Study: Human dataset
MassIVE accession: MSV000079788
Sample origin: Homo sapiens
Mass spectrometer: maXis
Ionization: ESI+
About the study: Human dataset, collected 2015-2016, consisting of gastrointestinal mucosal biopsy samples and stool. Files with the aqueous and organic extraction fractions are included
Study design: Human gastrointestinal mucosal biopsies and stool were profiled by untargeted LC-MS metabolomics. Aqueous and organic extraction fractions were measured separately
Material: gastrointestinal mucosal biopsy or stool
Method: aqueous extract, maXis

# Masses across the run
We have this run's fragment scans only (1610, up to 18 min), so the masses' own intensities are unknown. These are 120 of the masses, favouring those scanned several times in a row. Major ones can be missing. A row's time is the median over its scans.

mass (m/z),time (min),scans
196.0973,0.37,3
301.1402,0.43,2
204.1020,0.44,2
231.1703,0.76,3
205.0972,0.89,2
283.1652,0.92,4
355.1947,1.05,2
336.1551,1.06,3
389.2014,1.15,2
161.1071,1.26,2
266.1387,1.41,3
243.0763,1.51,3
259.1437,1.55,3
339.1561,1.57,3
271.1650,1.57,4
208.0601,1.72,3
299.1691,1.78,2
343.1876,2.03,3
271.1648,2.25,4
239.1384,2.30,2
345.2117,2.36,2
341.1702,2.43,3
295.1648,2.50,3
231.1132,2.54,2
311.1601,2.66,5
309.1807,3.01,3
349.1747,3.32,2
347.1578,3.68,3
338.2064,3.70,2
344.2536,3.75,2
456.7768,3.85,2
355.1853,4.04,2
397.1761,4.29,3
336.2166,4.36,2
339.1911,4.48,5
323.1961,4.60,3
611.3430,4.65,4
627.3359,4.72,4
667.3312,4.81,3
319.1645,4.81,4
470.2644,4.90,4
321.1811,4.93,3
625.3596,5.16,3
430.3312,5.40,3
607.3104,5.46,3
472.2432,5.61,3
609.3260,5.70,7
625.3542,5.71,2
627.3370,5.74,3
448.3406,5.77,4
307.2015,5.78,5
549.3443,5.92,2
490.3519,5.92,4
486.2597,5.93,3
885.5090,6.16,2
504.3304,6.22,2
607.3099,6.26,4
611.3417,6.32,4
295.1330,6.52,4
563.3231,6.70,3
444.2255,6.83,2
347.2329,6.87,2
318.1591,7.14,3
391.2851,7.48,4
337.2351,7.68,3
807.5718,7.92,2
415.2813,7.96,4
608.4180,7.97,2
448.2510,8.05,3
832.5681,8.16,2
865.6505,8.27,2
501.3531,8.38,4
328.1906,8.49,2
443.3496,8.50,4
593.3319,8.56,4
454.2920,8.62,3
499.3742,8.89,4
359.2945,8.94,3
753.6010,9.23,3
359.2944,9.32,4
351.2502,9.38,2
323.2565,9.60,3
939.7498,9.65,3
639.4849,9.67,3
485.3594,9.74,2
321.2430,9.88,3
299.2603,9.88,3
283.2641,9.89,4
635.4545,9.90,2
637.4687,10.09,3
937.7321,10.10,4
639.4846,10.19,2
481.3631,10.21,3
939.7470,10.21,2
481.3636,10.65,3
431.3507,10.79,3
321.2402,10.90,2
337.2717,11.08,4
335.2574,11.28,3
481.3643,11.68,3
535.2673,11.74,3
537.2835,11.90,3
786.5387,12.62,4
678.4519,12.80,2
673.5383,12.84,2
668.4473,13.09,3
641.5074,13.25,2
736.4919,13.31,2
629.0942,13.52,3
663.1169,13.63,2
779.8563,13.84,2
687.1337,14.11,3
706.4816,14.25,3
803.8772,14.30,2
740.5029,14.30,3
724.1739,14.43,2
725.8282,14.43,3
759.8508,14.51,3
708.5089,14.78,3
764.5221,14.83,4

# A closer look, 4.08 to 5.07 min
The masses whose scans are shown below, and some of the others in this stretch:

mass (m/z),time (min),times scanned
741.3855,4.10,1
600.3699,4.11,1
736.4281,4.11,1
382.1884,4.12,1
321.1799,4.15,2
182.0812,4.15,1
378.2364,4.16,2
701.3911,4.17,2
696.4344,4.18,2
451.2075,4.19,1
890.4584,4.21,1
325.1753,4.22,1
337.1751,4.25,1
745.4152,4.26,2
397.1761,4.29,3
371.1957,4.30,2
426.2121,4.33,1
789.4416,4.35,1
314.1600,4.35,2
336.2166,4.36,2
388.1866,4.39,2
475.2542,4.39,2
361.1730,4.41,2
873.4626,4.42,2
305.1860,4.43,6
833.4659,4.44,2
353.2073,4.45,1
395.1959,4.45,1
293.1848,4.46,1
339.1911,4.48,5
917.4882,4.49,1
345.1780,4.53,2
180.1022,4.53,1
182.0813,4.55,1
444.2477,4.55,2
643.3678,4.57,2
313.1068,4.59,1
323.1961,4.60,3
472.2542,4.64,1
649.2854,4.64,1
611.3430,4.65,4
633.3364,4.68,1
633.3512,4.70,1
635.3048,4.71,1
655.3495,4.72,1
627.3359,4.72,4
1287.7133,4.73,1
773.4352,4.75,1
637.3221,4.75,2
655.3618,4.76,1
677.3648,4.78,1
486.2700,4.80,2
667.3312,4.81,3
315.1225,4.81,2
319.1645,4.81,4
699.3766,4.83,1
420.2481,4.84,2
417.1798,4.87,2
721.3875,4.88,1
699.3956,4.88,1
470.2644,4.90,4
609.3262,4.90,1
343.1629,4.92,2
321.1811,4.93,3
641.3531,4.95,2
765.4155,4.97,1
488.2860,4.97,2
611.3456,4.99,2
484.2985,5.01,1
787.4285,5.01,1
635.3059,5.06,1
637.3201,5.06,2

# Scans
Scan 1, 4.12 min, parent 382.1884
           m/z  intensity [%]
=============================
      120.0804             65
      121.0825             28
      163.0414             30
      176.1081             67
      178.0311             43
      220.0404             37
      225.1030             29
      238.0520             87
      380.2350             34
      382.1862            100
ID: Low-mass fragments fit 120.0804 C8H10N+. Possible markers: 120.0804 (phenylalanine immonium).

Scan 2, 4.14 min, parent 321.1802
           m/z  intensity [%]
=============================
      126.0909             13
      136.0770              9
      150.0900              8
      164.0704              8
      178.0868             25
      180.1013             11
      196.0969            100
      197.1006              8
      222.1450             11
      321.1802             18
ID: Ion formula probably C17H25N2O4+.
Peak formulas, by exact mass:
- 321.1802 = C17H25N2O4+ (precursor)
- 196.0969 = C10H14NO3+
- 180.1013 = C10H14NO2+
- 178.0868 = C10H12NO2+
- 164.0704 = C9H10NO2+
- 126.0909 = C7H12NO+

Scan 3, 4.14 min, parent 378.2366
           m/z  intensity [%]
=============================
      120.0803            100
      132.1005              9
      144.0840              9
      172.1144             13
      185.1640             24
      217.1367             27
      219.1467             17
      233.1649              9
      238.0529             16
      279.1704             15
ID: Ion formula probably C20H32N3O4+.
Peak formulas, by exact mass:
- 279.1704 = C15H23N2O3+ loss of C5H9NO
- 233.1649 = C14H21N2O+
- 185.1640 = C10H21N2O+
- 120.0803 = C8H10N+
Chance of each structure for C20H31N3O4 [M+H]+:
- Phe-Val-Ile, CCC(C)C(NC(=O)C(NC(=O)C(N)Cc1ccccc1)C(C)C)C(=O)O: 10%
- Val-Phe-Ile, CCC(C)C(NC(=O)C(Cc1ccccc1)NC(=O)C(N)C(C)C)C(=O)O: 7%
- Val-Leu-Phe, CC(C)CC(NC(=O)C(N)C(C)C)C(=O)NC(Cc1ccccc1)C(=O)O: 6%
- Val-Ile-Phe, CCC(C)C(NC(=O)C(N)C(C)C)C(=O)NC(Cc1ccccc1)C(=O)O: 6%
- Phe-Leu-Val, CC(C)CC(NC(=O)C(N)Cc1ccccc1)C(=O)NC(C(=O)O)C(C)C: 4%
- something else: 67%

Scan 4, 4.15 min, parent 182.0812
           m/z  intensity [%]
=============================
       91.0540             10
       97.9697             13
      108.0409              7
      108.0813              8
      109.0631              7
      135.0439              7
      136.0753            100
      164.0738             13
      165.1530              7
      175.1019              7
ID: C9H12NO3+; most likely C9H11NO3 as [M+H]+. No structure assigned.
Peak formulas, by exact mass:
- 136.0753 = C8H10NO+ loss of CH2O2
- 135.0439 = C8H7O2+ loss of CH5NO
- 108.0813 = C7H10N+ loss of C2H2O3
- 91.0540 = C7H7+ loss of C2H5NO3

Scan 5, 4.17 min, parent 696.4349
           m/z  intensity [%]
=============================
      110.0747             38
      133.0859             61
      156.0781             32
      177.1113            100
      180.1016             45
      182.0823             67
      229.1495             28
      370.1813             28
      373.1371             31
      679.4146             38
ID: Ion formula C30H66NO16+; adduct and structure open. A better scan would help confirm this.
Peak formulas, by exact mass:
- 679.4146 = C30H63O16+ loss of NH3
- 373.1371 = C16H23NO9+•
- 180.1016 = C10H14NO2+
- 177.1113 = C8H17O4+
- 133.0859 = C6H13O3+

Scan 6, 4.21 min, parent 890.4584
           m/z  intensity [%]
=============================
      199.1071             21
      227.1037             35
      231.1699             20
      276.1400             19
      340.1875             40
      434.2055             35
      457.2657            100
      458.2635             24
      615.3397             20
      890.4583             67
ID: C41H64N9O13+; most likely C41H63N9O13 as [M+H]+. No structure assigned. A better scan would help confirm this.
Peak formulas, by exact mass:
- 890.4583 = C41H64N9O13+ (precursor)
- 276.1400 = C8H18N7O4+
- 231.1699 = C11H23N2O3+
- 199.1071 = C9H15N2O3+

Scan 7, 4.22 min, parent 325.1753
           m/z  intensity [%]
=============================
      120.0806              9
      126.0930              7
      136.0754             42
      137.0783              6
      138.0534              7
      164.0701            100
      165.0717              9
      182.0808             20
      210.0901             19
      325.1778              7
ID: C16H25N2O5+; most likely C16H24N2O5 as [M+H]+. No structure assigned.
Peak formulas, by exact mass:
- 325.1778 = C16H25N2O5+ (precursor)
- 210.0901 = C14H12NO+
- 182.0808 = C9H12NO3+
- 164.0701 = C9H10NO2+
- 136.0754 = C8H10NO+
- 120.0806 = C8H10N+

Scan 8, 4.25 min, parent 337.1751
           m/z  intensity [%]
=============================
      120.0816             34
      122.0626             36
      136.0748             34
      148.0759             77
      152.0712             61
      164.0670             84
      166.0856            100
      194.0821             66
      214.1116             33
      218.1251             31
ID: C17H25N2O5+; most likely C17H24N2O5 as [M+H]+. No structure assigned. A better scan would help confirm this.
Peak formulas, by exact mass:
- 194.0821 = C10H12NO3+
- 166.0856 = C9H12NO2+
- 152.0712 = C8H10NO2+
- 148.0759 = C9H10NO+
- 136.0748 = C8H10NO+
- 120.0816 = C8H10N+

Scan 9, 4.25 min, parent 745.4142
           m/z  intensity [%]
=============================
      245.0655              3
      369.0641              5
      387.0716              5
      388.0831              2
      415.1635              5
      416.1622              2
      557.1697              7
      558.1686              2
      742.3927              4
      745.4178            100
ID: Ion formula probably C32H66NaO17+. Another ion of the same compound would help confirm this.

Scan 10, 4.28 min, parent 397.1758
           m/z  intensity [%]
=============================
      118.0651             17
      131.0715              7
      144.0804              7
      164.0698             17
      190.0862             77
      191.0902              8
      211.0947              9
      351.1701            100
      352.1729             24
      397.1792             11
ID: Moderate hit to Benazeprilat, O=C(O)CN1C(=O)C(NC(CCc2ccccc2)C(=O)O)CCc2ccccc21; C22H24N2O5 as [M+H]+. The formula is firmer than the structure. Class: Organic acids and derivatives / Carboxylic acids and derivatives.
Peak formulas, by exact mass:
- 397.1792 = C22H25N2O5+ (precursor)
- 351.1701 = C21H23N2O3+ loss of CH2O2
- 190.0862 = C11H12NO2+
- 164.0698 = C9H10NO2+
- 144.0804 = C10H10N+
- 118.0651 = C8H8N+

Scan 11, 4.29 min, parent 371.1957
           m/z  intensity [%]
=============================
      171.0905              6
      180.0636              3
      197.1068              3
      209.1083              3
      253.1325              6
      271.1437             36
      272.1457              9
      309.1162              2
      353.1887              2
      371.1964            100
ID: C21H27N2O4+; most likely C21H26N2O4 as [M+H]+. No structure assigned.
Peak formulas, by exact mass:
- 371.1964 = C21H27N2O4+ (precursor)
- 271.1437 = C16H19N2O2+
- 253.1325 = C16H17N2O+
- 209.1083 = C14H13N2+
- 197.1068 = C13H13N2+
- 171.0905 = C11H11N2+

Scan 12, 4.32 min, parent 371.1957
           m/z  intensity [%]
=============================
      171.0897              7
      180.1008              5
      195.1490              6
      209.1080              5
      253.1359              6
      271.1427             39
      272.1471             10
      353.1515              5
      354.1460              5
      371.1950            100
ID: Ion formula probably C21H27N2O4+.
Peak formulas, by exact mass:
- 371.1950 = C21H27N2O4+ (precursor)
- 271.1427 = C16H19N2O2+
- 209.1080 = C14H13N2+
- 195.1490 = C11H19N2O+
- 180.1008 = C10H14NO2+

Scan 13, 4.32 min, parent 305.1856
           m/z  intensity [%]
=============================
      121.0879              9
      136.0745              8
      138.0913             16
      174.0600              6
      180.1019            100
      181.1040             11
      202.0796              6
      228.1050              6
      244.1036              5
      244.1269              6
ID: C17H25N2O3+; most likely C17H24N2O3 as [M+H]+. No structure assigned.
Peak formulas, by exact mass:
- 180.1019 = C10H14NO2+
- 138.0913 = C8H12NO+

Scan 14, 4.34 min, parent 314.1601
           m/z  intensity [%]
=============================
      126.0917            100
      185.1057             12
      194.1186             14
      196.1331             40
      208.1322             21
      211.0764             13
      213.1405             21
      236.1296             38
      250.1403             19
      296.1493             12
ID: Precursor loses H2O to 296.1493. Low-mass fragments fit 126.0917 C7H12NO+.

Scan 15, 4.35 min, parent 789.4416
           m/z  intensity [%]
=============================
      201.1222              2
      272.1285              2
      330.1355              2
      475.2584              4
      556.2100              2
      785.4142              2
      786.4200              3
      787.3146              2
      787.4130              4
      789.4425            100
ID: Ion formula probably C34H70NaO18+. Another ion of the same compound would help confirm this.

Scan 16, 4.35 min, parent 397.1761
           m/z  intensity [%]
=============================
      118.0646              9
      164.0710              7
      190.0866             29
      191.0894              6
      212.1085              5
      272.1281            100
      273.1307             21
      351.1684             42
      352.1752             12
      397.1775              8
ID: [M+H]+ of C22H24N2O5; probably Benazeprilat, O=C(O)CN1C(=O)C(NC(CCc2ccccc2)C(=O)O)CCc2ccccc21 or a near isomer. Likely class: Carboxylic acids and derivatives.
Peak formulas, by exact mass:
- 397.1775 = C22H25N2O5+ (precursor)
- 351.1684 = C21H23N2O3+ loss of CH2O2
- 272.1281 = C16H18NO3+
- 190.0866 = C11H12NO2+
- 164.0710 = C9H10NO2+
- 118.0646 = C8H8N+

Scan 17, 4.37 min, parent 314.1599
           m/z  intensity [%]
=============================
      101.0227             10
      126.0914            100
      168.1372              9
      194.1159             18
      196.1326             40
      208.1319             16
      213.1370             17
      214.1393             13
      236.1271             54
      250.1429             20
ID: Precursor loses CH2O2 + H2O to 250.1429. Formula candidates: C15H24NO6+ 0.67. Under C15H24NO6+: fragments: 250.1429 C14H20NO3+, 236.1271 C13H18NO3+, 208.1319 C12H18NO2+, 196.1326 C11H18NO2+, 168.1372 C10H18NO+, 126.0914 C7H12NO+, 101.0227 C4H5O3+.

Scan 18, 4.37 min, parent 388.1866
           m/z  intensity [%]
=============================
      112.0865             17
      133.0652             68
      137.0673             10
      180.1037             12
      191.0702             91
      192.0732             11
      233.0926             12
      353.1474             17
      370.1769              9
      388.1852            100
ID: C20H26N3O5+; most likely C20H25N3O5 as [M+H]+. No structure assigned.
Peak formulas, by exact mass:
- 388.1852 = C20H26N3O5+ (precursor)
- 370.1769 = C20H24N3O4+ loss of H2O
- 353.1474 = C20H21N2O4+ loss of H2O + NH3
- 233.0926 = C12H13N2O3+
- 191.0702 = C11H11O3+
- 133.0652 = C9H9O+
- 112.0865 = C5H10N3+

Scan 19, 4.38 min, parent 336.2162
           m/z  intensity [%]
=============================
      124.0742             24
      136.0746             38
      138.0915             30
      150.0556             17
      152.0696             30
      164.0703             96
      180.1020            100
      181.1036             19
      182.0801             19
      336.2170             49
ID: C19H30NO4+; most likely C19H29NO4 as [M+H]+. No structure assigned. A better scan would help confirm this.
Peak formulas, by exact mass:
- 336.2170 = C19H30NO4+ (precursor)
- 182.0801 = C9H12NO3+
- 180.1020 = C10H14NO2+
- 164.0703 = C9H10NO2+
- 152.0696 = C8H10NO2+
- 150.0556 = C8H8NO2+
- 138.0915 = C8H12NO+
- 136.0746 = C8H10NO+

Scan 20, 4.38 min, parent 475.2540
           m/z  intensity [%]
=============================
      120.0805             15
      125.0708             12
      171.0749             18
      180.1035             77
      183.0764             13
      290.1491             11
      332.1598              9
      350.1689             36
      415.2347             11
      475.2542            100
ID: Precursor loses C2H4O2 to 415.2347. Low-mass fragments fit 120.0805 C8H10N+. Possible markers: 120.0805 (phenylalanine immonium).

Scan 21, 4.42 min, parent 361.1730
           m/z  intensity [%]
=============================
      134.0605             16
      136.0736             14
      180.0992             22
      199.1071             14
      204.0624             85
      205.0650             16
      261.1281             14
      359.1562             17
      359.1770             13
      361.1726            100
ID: Unknown.

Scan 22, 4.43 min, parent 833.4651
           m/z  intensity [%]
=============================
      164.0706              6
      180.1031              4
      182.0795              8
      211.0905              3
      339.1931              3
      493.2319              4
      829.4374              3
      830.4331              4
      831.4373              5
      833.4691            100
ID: Ion formula probably C36H74NaO19+. Another ion of the same compound would help confirm this.

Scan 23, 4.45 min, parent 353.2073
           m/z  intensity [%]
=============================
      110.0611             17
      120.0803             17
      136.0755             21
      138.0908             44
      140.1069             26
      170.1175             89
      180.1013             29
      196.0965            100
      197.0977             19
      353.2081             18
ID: Ion formula probably C18H29N2O5+.
Peak formulas, by exact mass:
- 353.2081 = C18H29N2O5+ (precursor)
- 196.0965 = C10H14NO3+
- 180.1013 = C10H14NO2+
- 170.1175 = C9H16NO2+
- 140.1069 = C8H14NO+
- 138.0908 = C8H12NO+
- 136.0755 = C8H10NO+
- 120.0803 = C8H10N+
Chance of each structure for C18H25NO5 [M+NH4]+:
- Senecionine, CC=C1CC(C)C(C)(O)C(=O)OCC2=CCN3CCC(OC1=O)C23: 9%
- Senecivernine, C=C1C(=O)OC2CCN3CC=C(COC(=O)C(C)(O)C(C)C1C)C23: 4%
- retroisosenine, CC1CC2(C)CC(=O)OC3CCN4CC=C(COC(=O)C1(C)O2)C34: 4%
- something else: 83%

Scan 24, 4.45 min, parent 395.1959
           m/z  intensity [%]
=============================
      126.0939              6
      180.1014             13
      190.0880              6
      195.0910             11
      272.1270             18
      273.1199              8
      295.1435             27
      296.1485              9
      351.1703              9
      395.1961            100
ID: C23H27N2O4+; most likely C23H26N2O4 as [M+H]+. No structure assigned.
Peak formulas, by exact mass:
- 395.1961 = C23H27N2O4+ (precursor)
- 351.1703 = C21H23N2O3+ loss of C2H4O
- 295.1435 = C18H19N2O2+
- 272.1270 = C16H18NO3+
- 195.0910 = C13H11N2+
- 180.1014 = C10H14NO2+
Chance of each structure for C23H26N2O4 [M+H]+:
- CC(C)(C)OC(=O)NC(Cc1c[nH]c2ccccc12)C(=O)OCc1ccccc1: 10%
- something else: 90%

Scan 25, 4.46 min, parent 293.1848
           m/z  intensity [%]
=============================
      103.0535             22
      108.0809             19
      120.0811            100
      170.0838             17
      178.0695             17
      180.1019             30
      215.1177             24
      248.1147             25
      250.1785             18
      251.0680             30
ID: Ion formula probably C16H25N2O3+. Much of the strong signal is not assigned to this ion.

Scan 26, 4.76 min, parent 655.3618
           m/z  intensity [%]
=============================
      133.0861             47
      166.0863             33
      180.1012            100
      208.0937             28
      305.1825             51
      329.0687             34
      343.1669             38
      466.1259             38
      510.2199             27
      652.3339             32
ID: Low-mass fragments fit 133.0861 C6H13O3+. Possible markers: 133.0861 (polyethylene glycol unit).

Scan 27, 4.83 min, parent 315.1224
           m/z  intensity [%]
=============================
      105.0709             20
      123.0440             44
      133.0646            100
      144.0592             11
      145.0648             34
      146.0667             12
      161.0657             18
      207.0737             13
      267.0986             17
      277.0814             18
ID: C18H19O5+; most likely C18H18O5 as [M+H]+. No structure assigned.
Peak formulas, by exact mass:
- 145.0648 = C10H9O+
- 133.0646 = C9H9O+
- 123.0440 = C7H7O2+
Chance of each structure for C18H18O5 [M+H]+:
- 5-Hydroxyenterolactone, O=C1OCC(Cc2cccc(O)c2)C1Cc1cc(O)cc(O)c1: 14%
- 6-Hydroxyenterolactone, O=C1OCC(Cc2cccc(O)c2)C1Cc1cc(O)ccc1O: 11%
- 4-Hydroxyenterolactone, O=C1OCC(Cc2cccc(O)c2)C1Cc1ccc(O)c(O)c1: 8%
- something else: 67%

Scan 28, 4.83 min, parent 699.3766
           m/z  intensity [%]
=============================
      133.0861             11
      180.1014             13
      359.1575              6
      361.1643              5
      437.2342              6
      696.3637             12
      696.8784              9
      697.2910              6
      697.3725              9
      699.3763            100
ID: Low-mass fragments fit 133.0861 C6H13O3+. Possible markers: 133.0861 (polyethylene glycol unit).

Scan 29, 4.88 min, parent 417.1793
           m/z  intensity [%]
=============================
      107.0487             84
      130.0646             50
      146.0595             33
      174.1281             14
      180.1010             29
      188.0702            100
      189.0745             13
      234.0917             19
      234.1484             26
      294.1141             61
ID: C25H25N2O4+; most likely C25H24N2O4 as [M+H]+. No structure assigned. A better scan would help confirm this.
Peak formulas, by exact mass:
- 294.1141 = C18H16NO3+
- 234.0917 = C16H12NO+
- 188.0702 = C11H10NO2+
- 180.1010 = C10H14NO2+
- 174.1281 = C12H16N+
- 146.0595 = C9H8NO+
- 130.0646 = C9H8N+
- 107.0487 = C7H7O+

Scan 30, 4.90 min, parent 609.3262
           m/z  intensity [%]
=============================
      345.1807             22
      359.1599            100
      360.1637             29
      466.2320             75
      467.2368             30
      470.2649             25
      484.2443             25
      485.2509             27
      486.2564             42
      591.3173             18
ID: C33H45N4O7+; most likely C33H44N4O7 as [M+H]+. No structure assigned. Likely class: Tetrapyrroles and derivatives.
Peak formulas, by exact mass:
- 591.3173 = C33H43N4O6+ loss of H2O
- 485.2509 = C28H37O7+
- 484.2443 = C26H34N3O6+
- 470.2649 = C26H36N3O5+
- 466.2320 = C26H32N3O5+
- 359.1599 = C19H23N2O5+
- 345.1807 = C19H25N2O4+

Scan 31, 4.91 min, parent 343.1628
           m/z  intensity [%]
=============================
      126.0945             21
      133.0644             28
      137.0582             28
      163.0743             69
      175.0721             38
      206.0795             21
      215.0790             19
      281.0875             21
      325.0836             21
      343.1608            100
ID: C17H24N2NaO4+; most likely C17H24N2O4 as [M+Na]+. No structure assigned. Another ion of the same compound would help confirm this.
Peak formulas, by exact mass:
- 343.1608 = C17H24N2NaO4+ (precursor)
- 215.0790 = C10H12N2NaO2+
- 206.0795 = C9H13NNaO3+
- 163.0743 = C10H11O2+
- 137.0582 = C6H10NaO2+
- 133.0644 = C9H9O+

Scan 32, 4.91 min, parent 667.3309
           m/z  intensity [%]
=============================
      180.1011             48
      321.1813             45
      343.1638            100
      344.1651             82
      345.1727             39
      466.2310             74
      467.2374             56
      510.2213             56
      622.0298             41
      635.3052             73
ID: Precursor loses CH4O to 635.3052.

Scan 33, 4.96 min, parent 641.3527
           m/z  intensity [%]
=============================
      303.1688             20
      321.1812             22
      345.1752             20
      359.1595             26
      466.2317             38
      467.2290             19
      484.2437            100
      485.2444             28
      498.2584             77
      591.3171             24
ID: Appears at about the same time as scan 31, and the two masses fit one molecule, C17H24N2O4, as [M+Na]+ there and [2M+H]+ here. The ion is then C34H49N4O8+.
Peak formulas, by exact mass:
- 591.3171 = C33H43N4O6+
- 498.2584 = C27H36N3O6+
- 484.2437 = C26H34N3O6+
- 467.2290 = C25H31N4O5+
- 466.2317 = C26H32N3O5+
- 359.1595 = C19H23N2O5+
- 345.1752 = C14H25N4O6+
- 321.1812 = C17H25N2O4+
- 303.1688 = C17H23N2O3+

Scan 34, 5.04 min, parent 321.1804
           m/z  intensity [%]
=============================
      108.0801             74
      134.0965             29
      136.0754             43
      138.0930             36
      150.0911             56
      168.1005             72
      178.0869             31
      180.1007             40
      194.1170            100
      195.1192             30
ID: Elutes with scan 31, and together they fit one molecule, C17H24N2O4, as [M+Na]+ there and [M+H]+ here. So this ion is probably C17H25N2O4+.
Peak formulas, by exact mass:
- 194.1170 = C11H16NO2+
- 180.1007 = C10H14NO2+
- 178.0869 = C10H12NO2+
- 150.0911 = C9H12NO+
- 136.0754 = C8H10NO+
- 134.0965 = C9H12N+
- 108.0801 = C7H10N+

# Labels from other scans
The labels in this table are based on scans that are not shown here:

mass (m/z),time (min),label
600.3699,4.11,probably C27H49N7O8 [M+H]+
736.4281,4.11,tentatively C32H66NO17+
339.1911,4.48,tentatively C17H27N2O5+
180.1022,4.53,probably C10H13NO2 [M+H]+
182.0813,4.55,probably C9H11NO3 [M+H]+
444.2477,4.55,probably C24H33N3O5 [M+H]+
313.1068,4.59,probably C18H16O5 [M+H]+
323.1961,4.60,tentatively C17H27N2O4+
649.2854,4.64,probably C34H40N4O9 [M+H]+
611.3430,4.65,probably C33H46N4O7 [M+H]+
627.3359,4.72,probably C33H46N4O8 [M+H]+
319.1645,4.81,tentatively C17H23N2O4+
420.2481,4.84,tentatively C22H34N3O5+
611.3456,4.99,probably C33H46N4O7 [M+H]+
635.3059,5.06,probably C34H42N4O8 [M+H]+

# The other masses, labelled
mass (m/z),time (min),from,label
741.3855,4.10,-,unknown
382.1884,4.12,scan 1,unknown
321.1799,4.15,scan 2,tentatively C17H25N2O4+
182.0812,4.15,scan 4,probably C9H11NO3 [M+H]+
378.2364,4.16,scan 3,tentatively C20H32N3O4+
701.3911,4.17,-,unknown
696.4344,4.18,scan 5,probably C30H66NO16+
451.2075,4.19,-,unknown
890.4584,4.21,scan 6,probably C41H63N9O13 [M+H]+
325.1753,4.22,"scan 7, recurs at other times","probably C16H24N2O5 [M+H]+ (perhaps background, or a peak's tail)"
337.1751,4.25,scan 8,probably C17H24N2O5 [M+H]+
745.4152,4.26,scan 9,tentatively C32H66NaO17+
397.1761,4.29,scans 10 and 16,"likely Benazeprilat or an isomer, C22H24N2O5 [M+H]+"
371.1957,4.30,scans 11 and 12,probably C21H26N2O4 [M+H]+
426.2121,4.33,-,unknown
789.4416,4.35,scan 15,tentatively C34H70NaO18+
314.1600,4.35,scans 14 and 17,unknown
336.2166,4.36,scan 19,probably C19H29NO4 [M+H]+
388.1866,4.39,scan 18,probably C20H25N3O5 [M+H]+
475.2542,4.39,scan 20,unknown
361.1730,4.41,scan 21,unknown
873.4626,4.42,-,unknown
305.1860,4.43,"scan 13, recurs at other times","probably C17H24N2O3 [M+H]+ (perhaps background, or a peak's tail)"
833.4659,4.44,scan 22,tentatively C36H74NaO19+
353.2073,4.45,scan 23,tentatively C18H29N2O5+
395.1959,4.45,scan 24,probably C23H26N2O4 [M+H]+
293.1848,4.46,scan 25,tentatively C16H25N2O3+ (the spectrum may be mixed)
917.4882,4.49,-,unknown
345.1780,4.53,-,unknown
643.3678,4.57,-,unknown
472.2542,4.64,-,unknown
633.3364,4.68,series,"likely a PEG-type polymer or detergent, in a series with steps of C2H4O"
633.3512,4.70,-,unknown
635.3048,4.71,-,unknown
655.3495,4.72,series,"likely a PEG-type polymer or detergent, in a series with steps of C2H4O"
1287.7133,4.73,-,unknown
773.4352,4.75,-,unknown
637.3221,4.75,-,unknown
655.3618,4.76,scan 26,unknown
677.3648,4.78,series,"likely a PEG-type polymer or detergent, in a series with steps of C2H4O"
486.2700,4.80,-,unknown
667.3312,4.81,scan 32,unknown
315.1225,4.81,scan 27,probably C18H18O5 [M+H]+
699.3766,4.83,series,"likely a PEG-type polymer or detergent, in a series with steps of C2H4O"
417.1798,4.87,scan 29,probably C25H24N2O4 [M+H]+
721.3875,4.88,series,"likely a PEG-type polymer or detergent, in a series with steps of C2H4O"
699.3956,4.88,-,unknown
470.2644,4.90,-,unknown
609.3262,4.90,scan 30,probably C33H44N4O7 [M+H]+
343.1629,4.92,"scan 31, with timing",probably [M+Na]+ of the molecule that gives 321.1811 (C17H24N2O4)
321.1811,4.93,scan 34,probably C17H24N2O4 [M+H]+
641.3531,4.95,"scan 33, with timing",probably [2M+H]+ of the molecule that gives 321.1811 (C17H24N2O4)
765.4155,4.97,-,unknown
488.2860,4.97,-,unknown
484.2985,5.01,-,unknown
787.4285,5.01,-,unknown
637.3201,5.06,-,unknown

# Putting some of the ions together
- At 4.93 min, 3 masses probably come from one molecule, C17H24N2O4: 321.1811 [M+H]+, 343.1629 [M+Na]+ and 641.3531 [2M+H]+.